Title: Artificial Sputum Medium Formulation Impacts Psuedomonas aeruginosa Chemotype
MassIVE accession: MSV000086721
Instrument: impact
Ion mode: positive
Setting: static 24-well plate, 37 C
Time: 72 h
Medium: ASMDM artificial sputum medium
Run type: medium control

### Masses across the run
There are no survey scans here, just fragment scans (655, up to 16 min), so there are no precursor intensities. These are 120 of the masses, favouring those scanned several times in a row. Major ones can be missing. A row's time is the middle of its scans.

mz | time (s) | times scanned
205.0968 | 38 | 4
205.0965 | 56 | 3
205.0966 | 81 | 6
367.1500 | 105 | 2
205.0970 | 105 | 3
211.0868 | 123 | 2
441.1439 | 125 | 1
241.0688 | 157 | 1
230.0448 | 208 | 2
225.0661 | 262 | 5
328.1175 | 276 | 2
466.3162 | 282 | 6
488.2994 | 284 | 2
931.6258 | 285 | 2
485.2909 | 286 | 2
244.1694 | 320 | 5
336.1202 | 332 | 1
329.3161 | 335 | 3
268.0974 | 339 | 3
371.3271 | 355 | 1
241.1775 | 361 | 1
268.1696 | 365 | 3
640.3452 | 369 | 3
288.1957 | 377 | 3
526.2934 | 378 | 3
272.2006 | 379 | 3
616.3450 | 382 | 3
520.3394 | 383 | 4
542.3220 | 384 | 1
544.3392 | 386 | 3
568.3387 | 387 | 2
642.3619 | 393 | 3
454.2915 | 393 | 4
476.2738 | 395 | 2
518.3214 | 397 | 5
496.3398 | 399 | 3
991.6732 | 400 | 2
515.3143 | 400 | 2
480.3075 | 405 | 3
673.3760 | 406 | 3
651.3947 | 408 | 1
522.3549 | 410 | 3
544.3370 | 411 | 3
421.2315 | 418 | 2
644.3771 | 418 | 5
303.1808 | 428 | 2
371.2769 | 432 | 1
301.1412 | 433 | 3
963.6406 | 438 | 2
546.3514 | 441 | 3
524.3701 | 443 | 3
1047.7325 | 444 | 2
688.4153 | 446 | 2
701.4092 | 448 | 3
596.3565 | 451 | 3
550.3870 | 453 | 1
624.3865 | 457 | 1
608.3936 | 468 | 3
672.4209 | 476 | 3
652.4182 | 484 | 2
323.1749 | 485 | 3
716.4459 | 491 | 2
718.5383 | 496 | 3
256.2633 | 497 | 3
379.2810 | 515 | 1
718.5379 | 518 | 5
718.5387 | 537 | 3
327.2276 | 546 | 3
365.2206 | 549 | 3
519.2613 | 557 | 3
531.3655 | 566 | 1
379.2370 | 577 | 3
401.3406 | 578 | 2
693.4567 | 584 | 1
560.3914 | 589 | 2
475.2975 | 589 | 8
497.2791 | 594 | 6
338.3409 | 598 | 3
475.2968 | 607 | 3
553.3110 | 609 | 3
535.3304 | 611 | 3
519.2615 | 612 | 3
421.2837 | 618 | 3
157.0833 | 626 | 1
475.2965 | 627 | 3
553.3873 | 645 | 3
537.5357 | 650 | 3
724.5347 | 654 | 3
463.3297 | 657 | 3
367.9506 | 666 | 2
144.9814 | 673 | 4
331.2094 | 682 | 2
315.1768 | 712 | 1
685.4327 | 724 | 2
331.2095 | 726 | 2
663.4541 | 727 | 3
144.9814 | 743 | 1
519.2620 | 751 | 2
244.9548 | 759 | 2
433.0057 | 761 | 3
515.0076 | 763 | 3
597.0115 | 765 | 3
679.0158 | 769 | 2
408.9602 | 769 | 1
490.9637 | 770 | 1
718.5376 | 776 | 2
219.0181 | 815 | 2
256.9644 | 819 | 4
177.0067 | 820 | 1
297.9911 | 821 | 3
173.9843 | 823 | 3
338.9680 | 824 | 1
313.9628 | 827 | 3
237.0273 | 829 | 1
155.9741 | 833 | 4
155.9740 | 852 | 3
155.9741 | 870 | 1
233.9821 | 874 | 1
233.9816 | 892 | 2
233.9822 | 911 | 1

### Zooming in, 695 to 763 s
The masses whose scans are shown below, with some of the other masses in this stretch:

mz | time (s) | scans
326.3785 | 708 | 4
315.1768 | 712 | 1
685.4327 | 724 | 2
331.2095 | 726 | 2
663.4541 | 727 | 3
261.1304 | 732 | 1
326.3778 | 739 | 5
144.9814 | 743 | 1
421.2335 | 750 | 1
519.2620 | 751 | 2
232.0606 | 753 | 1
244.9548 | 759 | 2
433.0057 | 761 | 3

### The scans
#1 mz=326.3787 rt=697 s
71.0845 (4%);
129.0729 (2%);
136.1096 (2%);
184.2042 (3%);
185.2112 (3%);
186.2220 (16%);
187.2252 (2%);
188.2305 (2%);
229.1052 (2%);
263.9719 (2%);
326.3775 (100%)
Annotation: Tentatively Didecyl-dimethylammonium, CCCCCCCCCC[N+](C)(C)CCCCCCCCCC or a related isomer (C22H48N, [M]+). Class: Organonitrogen compounds.
Assigned peaks:
71.0845 C5H11+
184.2042 C12H26N+
186.2220 C12H28N+
326.3775 C22H48N+ (precursor)

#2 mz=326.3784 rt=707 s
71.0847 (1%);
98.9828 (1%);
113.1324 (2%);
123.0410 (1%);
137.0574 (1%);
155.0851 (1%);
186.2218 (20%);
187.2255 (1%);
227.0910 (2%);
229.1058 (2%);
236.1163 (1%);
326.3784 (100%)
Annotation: Tentatively Didecyl-dimethylammonium, CCCCCCCCCC[N+](C)(C)CCCCCCCCCC or a related isomer (C22H48N, [M]+). Class: Organonitrogen compounds.
Assigned peaks:
71.0847 C5H11+
113.1324 C8H17+
186.2218 C12H28N+
326.3784 C22H48N+ (precursor)

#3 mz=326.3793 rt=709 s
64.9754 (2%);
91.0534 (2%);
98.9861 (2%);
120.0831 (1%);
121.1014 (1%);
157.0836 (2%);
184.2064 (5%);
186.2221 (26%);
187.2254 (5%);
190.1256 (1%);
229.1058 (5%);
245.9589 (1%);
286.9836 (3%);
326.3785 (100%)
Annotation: Ion C22H48N+, likely [M]+ of C22H48N; structure open. Class: Organonitrogen compounds. This scan alone may not settle the call.
Candidates for C22H48N [M]+, with the chance of each:
Didecyl-dimethylammonium, CCCCCCCCCC[N+](C)(C)CCCCCCCCCC: 27%
something else: 73%
Assigned peaks:
184.2064 C12H26N+
186.2221 C12H28N+
326.3785 C22H48N+ (precursor)

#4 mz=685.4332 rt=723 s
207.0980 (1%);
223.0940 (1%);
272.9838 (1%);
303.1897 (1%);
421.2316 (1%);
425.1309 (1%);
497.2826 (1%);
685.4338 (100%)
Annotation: Composition C42H63NaO4P+; not identified further. This ion alone may not settle the call.

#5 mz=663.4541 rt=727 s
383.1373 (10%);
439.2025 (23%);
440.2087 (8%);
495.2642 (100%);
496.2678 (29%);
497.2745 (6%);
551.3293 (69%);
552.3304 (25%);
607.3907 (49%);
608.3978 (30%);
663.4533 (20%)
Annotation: Level 2: Tris(2,4-di-tert-butylphenyl)phosphate | C42H63O4P | [M+H]+ | CC(C)(C)c1ccc(OP(=O)(Oc2ccc(C(C)(C)C)cc2C(C)(C)C)Oc2ccc(C(C)(C)C)cc2C(C)(C)C)c(C(C)(C)C)c1. (Organic acids and derivatives > Organic phosphoric acids and derivatives).
Assigned peaks:
383.1373 C22H24O4P+
439.2025 C26H32O4P+
495.2642 C30H40O4P+
551.3293 C34H48O4P+
607.3907 C38H56O4P+ (C4H8 lost)
608.3978 C38H57O4P+•
663.4533 C42H64O4P+ (precursor)

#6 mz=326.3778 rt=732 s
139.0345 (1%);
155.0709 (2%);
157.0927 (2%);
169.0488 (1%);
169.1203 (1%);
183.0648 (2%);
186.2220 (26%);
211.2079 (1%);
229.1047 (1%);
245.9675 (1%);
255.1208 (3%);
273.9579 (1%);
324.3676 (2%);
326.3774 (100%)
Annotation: Likely Didecyl-dimethylammonium, CCCCCCCCCC[N+](C)(C)CCCCCCCCCC or a close isomer (C22H48N, [M]+). Class: Organonitrogen compounds.
Candidates for C22H48N [M]+, with the chance of each:
Didecyl-dimethylammonium, CCCCCCCCCC[N+](C)(C)CCCCCCCCCC: 34%
something else: 66%
Assigned peaks:
186.2220 C12H28N+
326.3774 C22H48N+ (precursor)

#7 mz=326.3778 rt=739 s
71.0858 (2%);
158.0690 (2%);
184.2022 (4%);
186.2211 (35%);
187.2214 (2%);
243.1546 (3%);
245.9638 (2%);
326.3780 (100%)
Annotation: Likely Didecyl-dimethylammonium, CCCCCCCCCC[N+](C)(C)CCCCCCCCCC or a close isomer (C22H48N, [M]+). Class: Organonitrogen compounds. This scan alone may not settle the call.
Candidates for C22H48N [M]+, with the chance of each:
Didecyl-dimethylammonium, CCCCCCCCCC[N+](C)(C)CCCCCCCCCC: 30%
something else: 70%
Assigned peaks:
71.0858 C5H11+
186.2211 C12H28N+
326.3780 C22H48N+ (precursor)

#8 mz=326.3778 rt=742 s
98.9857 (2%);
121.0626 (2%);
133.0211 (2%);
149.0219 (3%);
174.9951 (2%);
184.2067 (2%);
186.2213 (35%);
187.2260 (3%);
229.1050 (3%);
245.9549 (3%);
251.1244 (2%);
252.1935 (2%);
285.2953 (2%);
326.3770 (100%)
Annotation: Tentatively Didecyl-dimethylammonium, CCCCCCCCCC[N+](C)(C)CCCCCCCCCC or a related isomer (C22H48N, [M]+). Class: Organonitrogen compounds. This scan alone may not settle the call.
Assigned peaks:
186.2213 C12H28N+
326.3770 C22H48N+ (precursor)

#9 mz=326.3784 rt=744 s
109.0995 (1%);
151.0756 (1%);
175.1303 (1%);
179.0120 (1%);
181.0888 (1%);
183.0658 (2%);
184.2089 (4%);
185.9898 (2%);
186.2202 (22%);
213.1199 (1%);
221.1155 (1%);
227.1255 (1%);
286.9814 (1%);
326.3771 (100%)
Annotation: Tentatively Didecyl-dimethylammonium, CCCCCCCCCC[N+](C)(C)CCCCCCCCCC or a related isomer (C22H48N, [M]+). Class: Organonitrogen compounds. This scan alone may not settle the call.
Assigned peaks:
186.2202 C12H28N+
326.3771 C22H48N+ (precursor)

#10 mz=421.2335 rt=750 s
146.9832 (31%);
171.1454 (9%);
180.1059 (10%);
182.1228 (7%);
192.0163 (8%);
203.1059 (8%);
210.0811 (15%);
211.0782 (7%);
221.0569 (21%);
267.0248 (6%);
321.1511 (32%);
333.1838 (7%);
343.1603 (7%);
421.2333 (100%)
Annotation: Best ion formula, uncertain: C18H39NaO7P+.

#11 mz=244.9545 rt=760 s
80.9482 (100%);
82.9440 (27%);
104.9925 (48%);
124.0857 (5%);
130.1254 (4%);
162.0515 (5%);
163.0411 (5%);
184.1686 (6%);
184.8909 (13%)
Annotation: Likely inorganic or metal-containing ion.

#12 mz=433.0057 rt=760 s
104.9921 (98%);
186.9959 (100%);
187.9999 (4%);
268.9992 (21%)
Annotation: Likely salt cluster ion: C10H15O10Na6+.

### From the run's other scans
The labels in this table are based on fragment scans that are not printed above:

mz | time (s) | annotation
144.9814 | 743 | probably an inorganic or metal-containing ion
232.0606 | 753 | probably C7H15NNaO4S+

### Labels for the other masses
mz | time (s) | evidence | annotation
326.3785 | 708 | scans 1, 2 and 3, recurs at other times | tentatively Didecyl-dimethylammonium or an isomer, C22H48N [M]+, usually a lab contaminant (perhaps background, or a peak's tail)
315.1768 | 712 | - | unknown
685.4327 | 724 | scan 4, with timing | probably [M+Na]+ of the molecule that gives 663.4541 (putatively Tris(2,4-di-tert-butylphenyl)phosphate), usually a lab contaminant
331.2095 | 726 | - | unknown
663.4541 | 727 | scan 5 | putatively Tris(2,4-di-tert-butylphenyl)phosphate, C42H63O4P [M+H]+, usually a lab contaminant
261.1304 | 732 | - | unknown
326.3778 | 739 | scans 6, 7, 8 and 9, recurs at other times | likely Didecyl-dimethylammonium or an isomer, C22H48N [M]+, usually a lab contaminant (perhaps background, or a peak's tail)
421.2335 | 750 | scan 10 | tentatively C18H39NaO7P+
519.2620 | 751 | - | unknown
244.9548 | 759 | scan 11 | probably an inorganic or metal-containing ion
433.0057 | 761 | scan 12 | probably a salt cluster ion

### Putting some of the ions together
- At 727 s, 2 masses probably come from one molecule, putatively Tris(2,4-di-tert-butylphenyl)phosphate (C42H63O4P), usually a lab contaminant: 663.4541 [M+H]+ and 685.4327 [M+Na]+.